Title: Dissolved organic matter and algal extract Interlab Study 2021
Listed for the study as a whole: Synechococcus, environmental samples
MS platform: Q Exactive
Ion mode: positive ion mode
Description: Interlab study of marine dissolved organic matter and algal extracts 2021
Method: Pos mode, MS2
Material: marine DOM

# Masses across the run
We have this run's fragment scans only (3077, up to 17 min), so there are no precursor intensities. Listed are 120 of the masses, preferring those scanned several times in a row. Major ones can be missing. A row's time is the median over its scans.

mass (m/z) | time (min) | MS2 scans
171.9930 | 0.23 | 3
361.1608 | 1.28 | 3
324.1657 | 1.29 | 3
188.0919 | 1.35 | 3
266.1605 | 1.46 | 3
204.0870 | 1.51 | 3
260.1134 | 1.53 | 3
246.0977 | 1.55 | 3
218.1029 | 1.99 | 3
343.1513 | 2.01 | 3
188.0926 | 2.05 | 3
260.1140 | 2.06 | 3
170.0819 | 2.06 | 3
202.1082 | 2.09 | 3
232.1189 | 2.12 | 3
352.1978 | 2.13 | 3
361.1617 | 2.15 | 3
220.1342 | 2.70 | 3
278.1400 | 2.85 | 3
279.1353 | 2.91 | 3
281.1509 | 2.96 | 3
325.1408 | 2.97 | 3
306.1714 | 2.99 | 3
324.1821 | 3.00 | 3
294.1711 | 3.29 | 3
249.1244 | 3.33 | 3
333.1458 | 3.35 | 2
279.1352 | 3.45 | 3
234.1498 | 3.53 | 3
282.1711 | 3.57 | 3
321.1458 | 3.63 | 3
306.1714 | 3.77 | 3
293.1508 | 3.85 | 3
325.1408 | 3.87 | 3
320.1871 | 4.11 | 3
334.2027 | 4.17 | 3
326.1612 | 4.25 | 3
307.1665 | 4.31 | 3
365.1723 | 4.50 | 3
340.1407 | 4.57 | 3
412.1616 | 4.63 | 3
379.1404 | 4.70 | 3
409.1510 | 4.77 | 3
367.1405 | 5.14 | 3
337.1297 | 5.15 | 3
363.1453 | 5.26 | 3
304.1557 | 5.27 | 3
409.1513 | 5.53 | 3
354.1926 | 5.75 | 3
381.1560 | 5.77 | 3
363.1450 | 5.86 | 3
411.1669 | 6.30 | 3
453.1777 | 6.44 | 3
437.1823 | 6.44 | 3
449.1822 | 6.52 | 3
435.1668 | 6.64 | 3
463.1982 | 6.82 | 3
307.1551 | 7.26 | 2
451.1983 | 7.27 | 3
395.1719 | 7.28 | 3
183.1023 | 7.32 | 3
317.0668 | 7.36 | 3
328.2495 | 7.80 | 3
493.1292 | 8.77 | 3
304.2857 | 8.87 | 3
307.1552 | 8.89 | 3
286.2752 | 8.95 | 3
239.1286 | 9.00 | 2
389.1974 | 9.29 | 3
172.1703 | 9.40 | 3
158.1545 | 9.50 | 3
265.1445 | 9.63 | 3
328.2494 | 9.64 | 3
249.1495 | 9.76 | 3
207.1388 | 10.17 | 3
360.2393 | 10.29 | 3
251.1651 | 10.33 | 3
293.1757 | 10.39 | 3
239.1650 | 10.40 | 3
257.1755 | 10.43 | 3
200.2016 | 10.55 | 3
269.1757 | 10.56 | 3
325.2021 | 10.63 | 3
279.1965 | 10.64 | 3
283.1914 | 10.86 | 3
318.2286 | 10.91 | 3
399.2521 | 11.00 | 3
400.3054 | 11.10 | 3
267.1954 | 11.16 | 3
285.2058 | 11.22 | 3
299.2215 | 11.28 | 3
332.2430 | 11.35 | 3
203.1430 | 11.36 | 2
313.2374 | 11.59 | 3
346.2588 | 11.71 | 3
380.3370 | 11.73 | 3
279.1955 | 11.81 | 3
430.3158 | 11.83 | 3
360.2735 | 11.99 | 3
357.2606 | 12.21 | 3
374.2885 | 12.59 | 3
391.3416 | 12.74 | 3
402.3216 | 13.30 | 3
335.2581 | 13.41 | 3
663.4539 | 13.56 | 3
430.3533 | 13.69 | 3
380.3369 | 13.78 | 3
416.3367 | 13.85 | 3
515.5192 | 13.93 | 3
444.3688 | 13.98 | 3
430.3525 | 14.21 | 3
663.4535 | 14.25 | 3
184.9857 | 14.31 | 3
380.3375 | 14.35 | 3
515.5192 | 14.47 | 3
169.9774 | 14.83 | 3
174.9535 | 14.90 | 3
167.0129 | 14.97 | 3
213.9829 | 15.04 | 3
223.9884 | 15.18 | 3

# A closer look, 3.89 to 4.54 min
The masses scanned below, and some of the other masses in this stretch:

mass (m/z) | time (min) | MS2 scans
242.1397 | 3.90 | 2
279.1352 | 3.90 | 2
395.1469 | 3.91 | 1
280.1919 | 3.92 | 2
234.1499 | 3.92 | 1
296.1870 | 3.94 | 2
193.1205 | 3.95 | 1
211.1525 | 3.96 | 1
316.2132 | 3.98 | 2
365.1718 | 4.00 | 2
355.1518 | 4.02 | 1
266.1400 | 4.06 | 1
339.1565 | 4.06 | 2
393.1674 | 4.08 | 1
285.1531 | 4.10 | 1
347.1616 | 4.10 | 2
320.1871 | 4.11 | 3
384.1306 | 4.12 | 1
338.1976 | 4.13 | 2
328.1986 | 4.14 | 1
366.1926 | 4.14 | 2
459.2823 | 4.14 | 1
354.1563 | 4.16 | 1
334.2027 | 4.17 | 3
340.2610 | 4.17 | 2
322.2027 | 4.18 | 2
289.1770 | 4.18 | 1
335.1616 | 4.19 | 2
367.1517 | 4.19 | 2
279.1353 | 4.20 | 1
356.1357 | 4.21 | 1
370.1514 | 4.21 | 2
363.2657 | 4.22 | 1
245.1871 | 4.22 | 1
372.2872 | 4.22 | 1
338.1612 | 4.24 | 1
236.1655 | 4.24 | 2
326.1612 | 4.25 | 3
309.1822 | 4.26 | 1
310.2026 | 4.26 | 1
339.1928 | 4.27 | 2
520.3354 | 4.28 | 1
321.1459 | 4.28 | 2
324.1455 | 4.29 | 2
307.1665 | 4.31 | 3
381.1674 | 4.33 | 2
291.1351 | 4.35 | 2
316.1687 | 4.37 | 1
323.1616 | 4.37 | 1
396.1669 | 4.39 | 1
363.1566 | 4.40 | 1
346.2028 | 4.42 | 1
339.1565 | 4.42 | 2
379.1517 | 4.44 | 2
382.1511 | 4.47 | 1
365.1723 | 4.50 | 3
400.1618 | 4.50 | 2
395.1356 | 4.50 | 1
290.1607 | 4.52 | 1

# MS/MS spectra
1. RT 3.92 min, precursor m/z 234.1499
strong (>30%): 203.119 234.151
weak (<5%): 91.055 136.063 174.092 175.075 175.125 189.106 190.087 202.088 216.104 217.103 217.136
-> Tentative composition C14H20NO2+. A better scan would help confirm this.

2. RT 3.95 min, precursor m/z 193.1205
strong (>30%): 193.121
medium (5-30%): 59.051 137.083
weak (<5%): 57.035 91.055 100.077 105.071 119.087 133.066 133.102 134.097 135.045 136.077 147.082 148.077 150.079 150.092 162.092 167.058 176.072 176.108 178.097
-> Tentative composition C8H13N6+. This spectrum alone may not be enough to confirm it.

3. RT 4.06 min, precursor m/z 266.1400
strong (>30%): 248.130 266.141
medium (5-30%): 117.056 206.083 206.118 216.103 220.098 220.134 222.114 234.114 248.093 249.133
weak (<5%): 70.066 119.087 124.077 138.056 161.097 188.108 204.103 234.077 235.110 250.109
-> The ion is C14H20NO4+.
Assigned peaks: 266.141 = C14H20NO4+ (precursor); 250.109 = C13H16NO4+ (loss of CH4); 248.130 = C14H18NO3+ (loss of H2O); 234.114 = C13H16NO3+ (loss of CH4O); 222.114 = C12H16NO3+ (loss of C2H4O); 220.134 = C13H18NO2+ (loss of CH2O2); 220.098 = C12H14NO3+ (loss of C2H6O); 216.103 = C13H14NO2+; 206.118 = C12H16NO2+ (loss of C2H4O2); 206.083 = C11H12NO3+ (loss of C3H8O); 204.103 = C12H14NO2+ (loss of C2H6O2); 188.108 = C12H14NO+ (loss of C2H6O3); 161.097 = C11H13O+ (loss of C3H7NO3); 138.056 = C7H8NO2+ (loss of C7H12O2); 124.077 = C7H10NO+ (loss of C7H10O3); 119.087 = C9H11+ (loss of C5H9NO4); 117.056 = C5H9O3+ (loss of C9H11NO); 70.066 = C4H8N+ (loss of C10H12O4)

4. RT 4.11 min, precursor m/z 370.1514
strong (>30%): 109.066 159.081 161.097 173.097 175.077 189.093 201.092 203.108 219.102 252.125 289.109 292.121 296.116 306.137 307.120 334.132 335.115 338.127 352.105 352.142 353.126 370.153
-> The ion is C17H24NO8+.
Assigned peaks: 370.153 = C17H24NO8+ (precursor); 353.126 = C17H21O8+ (loss of NH3); 352.142 = C17H22NO7+ (loss of H2O); 338.127 = C16H20NO7+ (loss of CH4O); 335.115 = C17H19O7+ (loss of H2O + NH3); 334.132 = C17H20NO6+ (loss of 2 H2O); 307.120 = C16H19O6+ (loss of CH5NO2); 306.137 = C16H20NO5+ (loss of CH2O2 + H2O); 296.116 = C14H18NO6+ (loss of C3H6O2); 292.121 = C15H18NO5+ (loss of C2H6O3); 289.109 = C16H17O5+; 252.125 = C13H18NO4+ (loss of C4H6O4); 203.108 = C13H15O2+ (loss of C4H9NO6); 201.092 = C13H13O2+ (loss of C4H11NO6); 189.093 = C12H13O2+ (loss of C5H11NO6); 175.077 = C11H11O2+ (loss of C6H13NO6); 173.097 = C12H13O+ (loss of C5H11NO7); 161.097 = C11H13O+; 159.081 = C11H11O+; 109.066 = C7H9O+

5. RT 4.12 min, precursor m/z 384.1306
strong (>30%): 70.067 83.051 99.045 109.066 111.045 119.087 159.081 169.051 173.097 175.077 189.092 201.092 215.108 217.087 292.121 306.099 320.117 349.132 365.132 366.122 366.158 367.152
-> Tentative composition C17H22NO9+.
Assigned peaks: 366.122 = C17H20NO8+ (loss of H2O); 320.117 = C16H18NO6+ (loss of CH2O2 + H2O); 306.099 = C15H16NO6+ (loss of C2H6O3); 292.121 = C15H18NO5+ (loss of C2H4O4); 217.087 = C13H13O3+ (loss of C4H9NO6); 215.108 = C14H15O2+ (loss of C3H7NO7); 201.092 = C13H13O2+ (loss of C4H9NO7); 189.092 = C12H13O2+ (loss of C5H9NO7); 175.077 = C11H11O2+; 173.097 = C12H13O+; 169.051 = C8H9O4+; 159.081 = C11H11O+; 119.087 = C9H11+; 111.045 = C6H7O2+; 109.066 = C7H9O+; 99.045 = C5H7O2+; 83.051 = C5H7O+

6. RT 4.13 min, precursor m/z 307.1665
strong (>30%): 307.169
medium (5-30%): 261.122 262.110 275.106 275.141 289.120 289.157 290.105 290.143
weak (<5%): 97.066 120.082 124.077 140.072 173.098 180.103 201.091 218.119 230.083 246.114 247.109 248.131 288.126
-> The ion is C16H23N2O4+.
Assigned peaks: 307.169 = C16H23N2O4+ (precursor); 290.143 = C16H20NO4+ (loss of NH3); 289.157 = C16H21N2O3+ (loss of H2O); 275.141 = C15H19N2O3+ (loss of CH4O); 262.110 = C14H16NO4+ (loss of C2H7N); 248.131 = C14H18NO3+ (loss of C2H5NO); 247.109 = C13H15N2O3+ (loss of C3H8O); 246.114 = C14H16NO3+ (loss of C2H7NO); 230.083 = C13H12NO3+; 218.119 = C13H16NO2+ (loss of C3H7NO2); 180.103 = C10H14NO2+ (loss of C6H9NO2); 173.098 = C12H13O+ (loss of C4H10N2O3); 140.072 = C7H10NO2+ (loss of C9H13NO2); 124.077 = C7H10NO+ (loss of C9H13NO3); 120.082 = C8H10N+ (loss of C8H13NO4); 97.066 = C6H9O+

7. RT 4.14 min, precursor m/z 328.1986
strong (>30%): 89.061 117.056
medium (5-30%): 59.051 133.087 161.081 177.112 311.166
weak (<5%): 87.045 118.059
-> Likely formula C13H26O8 ([M+NH4]+, ion C13H30NO8+).
Assigned peaks: 117.056 = C5H9O3+; 89.061 = C4H9O2+; 59.051 = C3H7O+
Candidates for C13H26O8 [M+NH4]+, with the chance of each: 45% O=COCCOCCOCCOCCOCCOCCO; 11% COC(=O)COCCOCCOCCOCCOCCO; 44% something else

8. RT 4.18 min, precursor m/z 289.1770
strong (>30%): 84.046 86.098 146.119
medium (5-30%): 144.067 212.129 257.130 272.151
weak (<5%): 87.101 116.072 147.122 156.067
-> Likely formula C13H24N2O5 ([M+H]+, ion C13H25N2O5+). Class: Carboxylic acids and derivatives.
Assigned peaks: 272.151 = C13H22NO5+ (loss of NH3); 212.129 = C11H18NO3+ (loss of C2H7NO2); 146.119 = C7H16NO2+ (loss of C6H9NO3); 144.067 = C6H10NO3+ (loss of C7H15NO2); 116.072 = C5H10NO2+ (loss of C8H15NO3); 86.098 = C5H12N+; 84.046 = C4H6NO+
Candidates for C13H24N2O5 [M+H]+, with the chance of each: 13% COC(=O)C(N)CCC(=O)NC(CC(C)C)C(=O)OC (in silico); 87% something else

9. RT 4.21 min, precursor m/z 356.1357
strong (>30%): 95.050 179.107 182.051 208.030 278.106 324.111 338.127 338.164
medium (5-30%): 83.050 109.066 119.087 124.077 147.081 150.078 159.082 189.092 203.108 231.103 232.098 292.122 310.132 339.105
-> The ion is C16H22NO8+.
Assigned peaks: 338.127 = C16H20NO7+ (loss of H2O); 324.111 = C15H18NO7+ (loss of CH4O); 310.132 = C15H20NO6+ (loss of CH2O2); 278.106 = C14H16NO5+ (loss of C2H6O3); 232.098 = C13H14NO3+ (loss of C3H8O5); 231.103 = C14H15O3+ (loss of C2H7NO5); 203.108 = C13H15O2+ (loss of C3H7NO6); 189.092 = C12H13O2+ (loss of C4H9NO6); 179.107 = C11H15O2+ (loss of C5H7NO6); 159.082 = C11H11O+ (loss of C5H11NO7); 150.078 = C5H12NO4+; 147.081 = C10H11O+; 119.087 = C9H11+; 109.066 = C7H9O+; 95.050 = C6H7O+; 83.050 = C5H7O+

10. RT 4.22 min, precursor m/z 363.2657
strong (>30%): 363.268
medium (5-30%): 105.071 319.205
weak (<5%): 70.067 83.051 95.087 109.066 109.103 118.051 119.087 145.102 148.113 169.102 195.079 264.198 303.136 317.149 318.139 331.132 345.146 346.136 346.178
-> Small ions: 169.102 C13H13+, 148.113 C10H14N+, 119.087 C9H11+, 118.051 C4H8NO3+, 109.103 C8H13+, 109.066 C7H9O+, 105.071 C8H9+, 95.087 C7H11+, 83.051 C5H7O+, 70.067 C4H8N+. Possible markers: 70.067 (proline immonium).

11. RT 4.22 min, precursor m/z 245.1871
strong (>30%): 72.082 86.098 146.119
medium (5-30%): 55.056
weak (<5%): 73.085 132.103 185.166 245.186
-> Likely formula C12H24N2O3 ([M+H]+, ion C12H25N2O3+). Class: Carboxylic acids and derivatives.
Assigned peaks: 245.186 = C12H25N2O3+ (precursor); 146.119 = C7H16NO2+ (loss of C5H9NO); 132.103 = C6H14NO2+ (loss of C6H11NO); 86.098 = C5H12N+ (loss of C7H13NO3); 72.082 = C4H10N+ (loss of C8H15NO3); 55.056 = C4H7+ (loss of C8H18N2O3)

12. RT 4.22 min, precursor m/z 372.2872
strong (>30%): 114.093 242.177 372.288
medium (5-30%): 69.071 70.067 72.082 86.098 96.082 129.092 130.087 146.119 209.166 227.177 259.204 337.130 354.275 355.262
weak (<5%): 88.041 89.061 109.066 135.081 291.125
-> Likely formula C19H37N3O4 ([M+H]+, ion C19H38N3O4+).
Assigned peaks: 372.288 = C19H38N3O4+ (precursor); 355.262 = C19H35N2O4+ (loss of NH3); 259.204 = C13H27N2O3+ (loss of C6H11NO); 242.177 = C13H24NO3+ (loss of C6H14N2O); 227.177 = C12H23N2O2+ (loss of C7H15NO2); 209.166 = C12H21N2O+ (loss of C7H17NO3); 146.119 = C7H16NO2+; 130.087 = C6H12NO2+; 129.092 = C7H13O2+; 114.093 = C6H12NO+; 109.066 = C7H9O+; 96.082 = C6H10N+; 88.041 = C3H6NO2+; 86.098 = C5H12N+; 72.082 = C4H10N+; 70.067 = C4H8N+; 69.071 = C5H9+

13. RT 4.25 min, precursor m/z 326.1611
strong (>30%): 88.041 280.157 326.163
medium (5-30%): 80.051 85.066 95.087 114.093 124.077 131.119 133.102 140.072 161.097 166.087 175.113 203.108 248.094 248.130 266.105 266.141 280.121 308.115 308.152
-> Likely formula C16H23NO6 ([M+H]+, ion C16H24NO6+).
Assigned peaks: 326.163 = C16H24NO6+ (precursor); 308.152 = C16H22NO5+ (loss of H2O); 280.157 = C15H22NO4+ (loss of CH2O2); 280.121 = C14H18NO5+ (loss of C2H6O); 266.141 = C14H20NO4+ (loss of C2H4O2); 266.105 = C13H16NO5+ (loss of C3H8O); 248.130 = C14H18NO3+ (loss of C2H6O3); 248.094 = C13H14NO4+; 203.108 = C13H15O2+ (loss of C3H9NO4); 175.113 = C12H15O+ (loss of C4H9NO5); 166.087 = C9H12NO2+ (loss of C7H12O4); 161.097 = C11H13O+ (loss of C5H11NO5); 140.072 = C7H10NO2+ (loss of C9H14O4); 124.077 = C7H10NO+; 114.093 = C6H12NO+; 95.087 = C7H11+; 88.041 = C3H6NO2+; 85.066 = C5H9O+; 80.051 = C5H6N+

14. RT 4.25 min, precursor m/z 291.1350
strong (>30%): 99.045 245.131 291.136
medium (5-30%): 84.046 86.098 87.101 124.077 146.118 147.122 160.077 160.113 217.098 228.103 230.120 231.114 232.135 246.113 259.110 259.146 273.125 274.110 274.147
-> The ion is C15H19N2O4+.
Assigned peaks: 291.136 = C15H19N2O4+ (precursor); 274.110 = C15H16NO4+ (loss of NH3); 273.125 = C15H17N2O3+ (loss of H2O); 259.110 = C14H15N2O3+ (loss of CH4O); 245.131 = C14H17N2O2+ (loss of CH2O2); 232.135 = C14H18NO2+ (loss of CHNO2); 231.114 = C13H15N2O2+ (loss of C2H4O2); 230.120 = C14H16NO2+ (loss of CH3NO2); 228.103 = C14H14NO2+ (loss of CH5NO2); 217.098 = C12H13N2O2+ (loss of C3H6O2); 160.113 = C11H14N+ (loss of C4H5NO4); 160.077 = C10H10NO+ (loss of C5H9NO3); 124.077 = C7H10NO+ (loss of C8H9NO3); 99.045 = C5H7O2+ (loss of C10H12N2O2); 86.098 = C5H12N+; 84.046 = C4H6NO+

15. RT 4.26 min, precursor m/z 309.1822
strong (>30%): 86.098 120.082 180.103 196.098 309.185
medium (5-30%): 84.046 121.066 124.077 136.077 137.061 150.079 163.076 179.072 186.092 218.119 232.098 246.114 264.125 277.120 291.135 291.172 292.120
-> Likely formula C16H24N2O4 ([M+H]+, ion C16H25N2O4+).
Assigned peaks: 309.185 = C16H25N2O4+ (precursor); 291.172 = C16H23N2O3+ (loss of H2O); 264.125 = C14H18NO4+ (loss of C2H7N); 246.114 = C14H16NO3+; 232.098 = C13H14NO3+; 218.119 = C13H16NO2+ (loss of C3H9NO2); 196.098 = C10H14NO3+ (loss of C6H11NO); 180.103 = C10H14NO2+ (loss of C6H11NO2); 179.072 = C10H11O3+ (loss of C6H14N2O); 163.076 = C10H11O2+ (loss of C6H14N2O2); 137.061 = C8H9O2+ (loss of C8H16N2O2); 136.077 = C8H10NO+ (loss of C8H15NO3); 124.077 = C7H10NO+ (loss of C9H15NO3); 121.066 = C8H9O+ (loss of C8H16N2O3); 120.082 = C8H10N+ (loss of C8H15NO4); 86.098 = C5H12N+; 84.046 = C4H6NO+

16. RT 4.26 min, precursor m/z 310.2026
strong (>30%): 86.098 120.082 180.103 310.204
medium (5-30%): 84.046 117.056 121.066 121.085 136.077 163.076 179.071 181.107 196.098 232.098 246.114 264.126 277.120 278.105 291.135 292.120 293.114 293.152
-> The ion is C17H28NO4+.
Assigned peaks: 310.204 = C17H28NO4+ (precursor); 196.098 = C10H14NO3+ (loss of C7H14O); 180.103 = C10H14NO2+ (loss of C7H14O2); 179.071 = C10H11O3+ (loss of C7H17NO); 163.076 = C10H11O2+ (loss of C7H17NO2); 136.077 = C8H10NO+ (loss of C9H18O3); 121.066 = C8H9O+ (loss of C9H19NO3); 120.082 = C8H10N+ (loss of C9H18O4); 117.056 = C5H9O3+ (loss of C12H19NO); 86.098 = C5H12N+; 84.046 = C4H6NO+

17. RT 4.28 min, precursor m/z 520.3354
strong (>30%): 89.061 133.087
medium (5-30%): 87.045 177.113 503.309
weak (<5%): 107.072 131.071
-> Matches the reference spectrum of undecaethylene glycol. Formula C22H46O12, ion [M+NH4]+, structure OCCOCCOCCOCCOCCOCCOCCOCCOCCOCCOCCO. No standard was run, so an isomer is possible.
Assigned peaks: 503.309 = C22H47O12+ (loss of NH3); 177.113 = C8H17O4+ (*CCOCCOCCOCCO); 131.071 = C6H11O3+; 89.061 = C4H9O2+ (*CCOCCO); 87.045 = C4H7O2+

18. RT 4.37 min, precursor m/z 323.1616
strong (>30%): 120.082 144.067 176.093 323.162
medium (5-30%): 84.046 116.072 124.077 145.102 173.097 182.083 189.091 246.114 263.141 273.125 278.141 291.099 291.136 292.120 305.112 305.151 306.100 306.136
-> [M+H]+ of C16H22N2O5; a weak lead is COC(=O)CCC(NC(=O)C(N)Cc1ccccc1)C(=O)OC or something close to it. Class: Carboxylic acids and derivatives.
Assigned peaks: 323.162 = C16H23N2O5+ (precursor); 306.136 = C16H20NO5+ (loss of NH3); 305.151 = C16H21N2O4+ (loss of H2O); 292.120 = C15H18NO5+ (loss of CH5N); 291.136 = C15H19N2O4+ (loss of CH4O); 278.141 = C15H20NO4+ (loss of CH3NO); 273.125 = C15H17N2O3+; 263.141 = C14H19N2O3+ (loss of C2H4O2); 246.114 = C14H16NO3+ (loss of C2H7NO2); 182.083 = C9H12NO3+ (loss of C7H11NO2); 176.093 = C7H14NO4+ (loss of C9H9NO); 173.097 = C12H13O+ (loss of C4H10N2O4); 144.067 = C6H10NO3+ (loss of C10H13NO2); 124.077 = C7H10NO+ (loss of C9H13NO4); 120.082 = C8H10N+; 116.072 = C5H10NO2+; 84.046 = C4H6NO+

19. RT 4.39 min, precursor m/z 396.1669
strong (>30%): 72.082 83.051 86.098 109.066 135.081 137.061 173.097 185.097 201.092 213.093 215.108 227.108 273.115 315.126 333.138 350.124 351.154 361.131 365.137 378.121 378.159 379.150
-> Tentative composition C19H26NO8+.
Assigned peaks: 378.159 = C19H24NO7+ (loss of H2O); 361.131 = C19H21O7+ (loss of H2O + NH3); 333.138 = C18H21O6+ (loss of CH5NO2); 315.126 = C18H19O5+; 273.115 = C16H17O4+ (loss of C3H9NO4); 227.108 = C15H15O2+ (loss of C4H11NO6); 215.108 = C14H15O2+ (loss of C5H11NO6); 213.093 = C14H13O2+ (loss of C5H13NO6); 201.092 = C13H13O2+ (loss of C6H13NO6); 185.097 = C13H13O+; 173.097 = C12H13O+; 137.061 = C8H9O2+; 109.066 = C7H9O+; 83.051 = C5H7O+

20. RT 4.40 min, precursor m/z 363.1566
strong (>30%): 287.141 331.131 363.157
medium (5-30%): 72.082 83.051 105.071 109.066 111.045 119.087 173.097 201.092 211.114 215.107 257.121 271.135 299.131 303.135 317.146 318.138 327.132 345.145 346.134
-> Tentative composition C18H23N2O6+. A better scan would help confirm this.
Assigned peaks: 363.157 = C18H23N2O6+ (precursor); 331.131 = C17H19N2O5+ (loss of CH4O); 303.135 = C16H19N2O4+ (loss of C2H4O2); 287.141 = C16H19N2O3+ (loss of C2H4O3); 271.135 = C17H19O3+ (loss of CH4N2O3); 257.121 = C16H17O3+ (loss of C2H6N2O3); 215.107 = C14H15O2+ (loss of C4H8N2O4); 211.114 = C15H15O+ (loss of C3H8N2O5); 201.092 = C13H13O2+ (loss of C5H10N2O4); 173.097 = C12H13O+ (loss of C6H10N2O5); 119.087 = C9H11+; 111.045 = C6H7O2+; 109.066 = C7H9O+; 105.071 = C8H9+; 83.051 = C5H7O+; 72.082 = C4H10N+

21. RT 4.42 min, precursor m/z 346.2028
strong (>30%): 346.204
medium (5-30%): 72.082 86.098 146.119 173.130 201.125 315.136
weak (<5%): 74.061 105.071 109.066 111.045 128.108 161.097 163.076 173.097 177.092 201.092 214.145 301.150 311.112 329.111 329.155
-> Tentative composition C20H28NO4+.
Assigned peaks: 346.204 = C20H28NO4+ (precursor); 214.145 = C11H20NO3+ (loss of C9H8O); 201.092 = C13H13O2+ (loss of C7H15NO2); 177.092 = C11H13O2+ (loss of C9H15NO2); 173.097 = C12H13O+ (loss of C8H15NO3); 163.076 = C10H11O2+ (loss of C10H17NO2); 161.097 = C11H13O+ (loss of C9H15NO3); 146.119 = C7H16NO2+; 128.108 = C7H14NO+; 111.045 = C6H7O2+; 109.066 = C7H9O+; 105.071 = C8H9+; 86.098 = C5H12N+; 74.061 = C3H8NO+; 72.082 = C4H10N+

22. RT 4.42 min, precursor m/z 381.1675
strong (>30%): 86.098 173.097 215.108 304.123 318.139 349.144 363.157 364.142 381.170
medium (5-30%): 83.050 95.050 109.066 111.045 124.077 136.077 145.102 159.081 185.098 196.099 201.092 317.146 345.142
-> The ion is C18H25N2O7+. A better scan would help confirm this.
Assigned peaks: 381.170 = C18H25N2O7+ (precursor); 364.142 = C18H22NO7+ (loss of NH3); 363.157 = C18H23N2O6+ (loss of H2O); 215.108 = C14H15O2+ (loss of C4H10N2O5); 201.092 = C13H13O2+ (loss of C5H12N2O5); 196.099 = C10H14NO3+ (loss of C8H11NO4); 185.098 = C13H13O+ (loss of C5H12N2O6); 173.097 = C12H13O+; 159.081 = C11H11O+; 136.077 = C8H10NO+; 124.077 = C7H10NO+; 111.045 = C6H7O2+; 109.066 = C7H9O+; 95.050 = C6H7O+; 86.098 = C5H12N+; 83.050 = C5H7O+

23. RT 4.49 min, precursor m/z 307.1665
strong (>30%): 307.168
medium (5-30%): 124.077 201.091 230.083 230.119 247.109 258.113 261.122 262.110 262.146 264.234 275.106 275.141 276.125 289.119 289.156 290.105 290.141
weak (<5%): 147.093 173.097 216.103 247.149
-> The ion is C16H23N2O4+.
Assigned peaks: 307.168 = C16H23N2O4+ (precursor); 290.141 = C16H20NO4+ (loss of NH3); 289.156 = C16H21N2O3+ (loss of H2O); 276.125 = C15H18NO4+ (loss of CH5N); 275.141 = C15H19N2O3+ (loss of CH4O); 262.146 = C15H20NO3+ (loss of CH3NO); 262.110 = C14H16NO4+ (loss of C2H7N); 258.113 = C15H16NO3+; 247.109 = C13H15N2O3+ (loss of C3H8O); 230.119 = C14H16NO2+ (loss of C2H7NO2); 230.083 = C13H12NO3+; 216.103 = C13H14NO2+ (loss of C3H9NO2); 173.097 = C12H13O+ (loss of C4H10N2O3); 147.093 = C9H11N2+ (loss of C7H12O4); 124.077 = C7H10NO+ (loss of C9H13NO3)

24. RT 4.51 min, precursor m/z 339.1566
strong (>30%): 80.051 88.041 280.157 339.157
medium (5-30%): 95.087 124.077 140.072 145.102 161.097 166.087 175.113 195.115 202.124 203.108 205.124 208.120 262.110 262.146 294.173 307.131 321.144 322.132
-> Tentative composition C16H23N2O6+.
Assigned peaks: 339.157 = C16H23N2O6+ (precursor); 322.132 = C16H20NO6+ (loss of NH3); 307.131 = C15H19N2O5+ (loss of CH4O); 280.157 = C15H22NO4+ (loss of CHNO2); 262.146 = C15H20NO3+ (loss of CH3NO3); 262.110 = C14H16NO4+ (loss of C2H7NO2); 208.120 = C8H18NO5+ (loss of C8H5NO); 205.124 = C13H17O2+ (loss of C3H6N2O4); 203.108 = C13H15O2+ (loss of C3H8N2O4); 202.124 = C13H16NO+ (loss of C3H7NO5); 195.115 = C10H15N2O2+ (loss of C6H8O4); 175.113 = C12H15O+ (loss of C4H8N2O5); 166.087 = C9H12NO2+ (loss of C7H11NO4); 161.097 = C11H13O+ (loss of C5H10N2O5); 140.072 = C7H10NO2+ (loss of C9H13NO4); 124.077 = C7H10NO+; 95.087 = C7H11+; 88.041 = C3H6NO2+; 80.051 = C5H6N+

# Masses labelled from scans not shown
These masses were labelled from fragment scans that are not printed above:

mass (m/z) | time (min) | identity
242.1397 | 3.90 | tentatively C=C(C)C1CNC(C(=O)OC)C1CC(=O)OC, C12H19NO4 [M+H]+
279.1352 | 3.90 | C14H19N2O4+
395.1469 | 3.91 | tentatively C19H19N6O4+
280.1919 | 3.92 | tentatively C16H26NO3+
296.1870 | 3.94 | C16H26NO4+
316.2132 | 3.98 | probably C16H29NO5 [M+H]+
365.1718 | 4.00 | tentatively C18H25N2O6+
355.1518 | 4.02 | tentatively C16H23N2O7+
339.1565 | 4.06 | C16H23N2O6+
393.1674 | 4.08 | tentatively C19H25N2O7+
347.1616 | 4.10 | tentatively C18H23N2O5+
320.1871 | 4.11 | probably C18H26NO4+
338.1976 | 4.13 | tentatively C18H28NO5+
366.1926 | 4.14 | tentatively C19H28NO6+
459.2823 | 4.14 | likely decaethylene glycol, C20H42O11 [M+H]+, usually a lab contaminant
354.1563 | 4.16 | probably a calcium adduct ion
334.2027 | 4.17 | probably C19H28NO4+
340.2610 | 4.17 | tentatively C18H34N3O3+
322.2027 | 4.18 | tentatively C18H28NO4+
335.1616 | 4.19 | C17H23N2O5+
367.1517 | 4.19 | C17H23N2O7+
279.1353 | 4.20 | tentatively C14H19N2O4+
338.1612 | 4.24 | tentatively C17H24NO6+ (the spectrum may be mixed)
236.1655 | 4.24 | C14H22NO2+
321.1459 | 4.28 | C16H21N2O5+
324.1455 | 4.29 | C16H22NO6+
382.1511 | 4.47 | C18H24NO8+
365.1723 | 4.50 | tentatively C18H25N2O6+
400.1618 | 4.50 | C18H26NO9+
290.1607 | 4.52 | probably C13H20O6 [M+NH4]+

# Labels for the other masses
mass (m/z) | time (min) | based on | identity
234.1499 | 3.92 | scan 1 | tentatively C14H20NO2+
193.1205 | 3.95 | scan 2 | tentatively C8H13N6+
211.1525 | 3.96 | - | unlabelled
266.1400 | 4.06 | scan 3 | C14H20NO4+
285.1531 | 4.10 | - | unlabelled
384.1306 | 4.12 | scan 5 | tentatively C17H22NO9+
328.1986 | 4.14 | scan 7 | probably C13H26O8 [M+NH4]+, in a PEG-type series, so probably a contaminant
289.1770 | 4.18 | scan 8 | probably C13H24N2O5 [M+H]+
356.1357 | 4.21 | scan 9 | C16H22NO8+
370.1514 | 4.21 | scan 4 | C17H24NO8+
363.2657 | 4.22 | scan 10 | unlabelled
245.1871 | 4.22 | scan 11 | probably C12H24N2O3 [M+H]+
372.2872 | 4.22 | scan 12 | probably C19H37N3O4 [M+H]+
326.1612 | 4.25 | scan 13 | probably C16H23NO6 [M+H]+
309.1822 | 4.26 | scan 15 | probably C16H24N2O4 [M+H]+
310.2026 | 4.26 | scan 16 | C17H28NO4+
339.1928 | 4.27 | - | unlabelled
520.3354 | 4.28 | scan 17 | putatively undecaethylene glycol, C22H46O12 [M+NH4]+, usually a lab contaminant
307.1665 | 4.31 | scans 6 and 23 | C16H23N2O4+
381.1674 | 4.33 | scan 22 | probably C18H25N2O7+
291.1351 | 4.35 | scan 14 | C15H19N2O4+
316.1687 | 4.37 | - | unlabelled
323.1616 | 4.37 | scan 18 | tentatively COC(=O)CCC(NC(=O)C(N)Cc1ccccc1)C(=O)OC or an isomer, C16H22N2O5 [M+H]+
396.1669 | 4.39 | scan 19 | tentatively C19H26NO8+
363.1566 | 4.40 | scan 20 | tentatively C18H23N2O6+
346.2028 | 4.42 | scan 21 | tentatively C20H28NO4+
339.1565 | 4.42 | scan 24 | tentatively C16H23N2O6+
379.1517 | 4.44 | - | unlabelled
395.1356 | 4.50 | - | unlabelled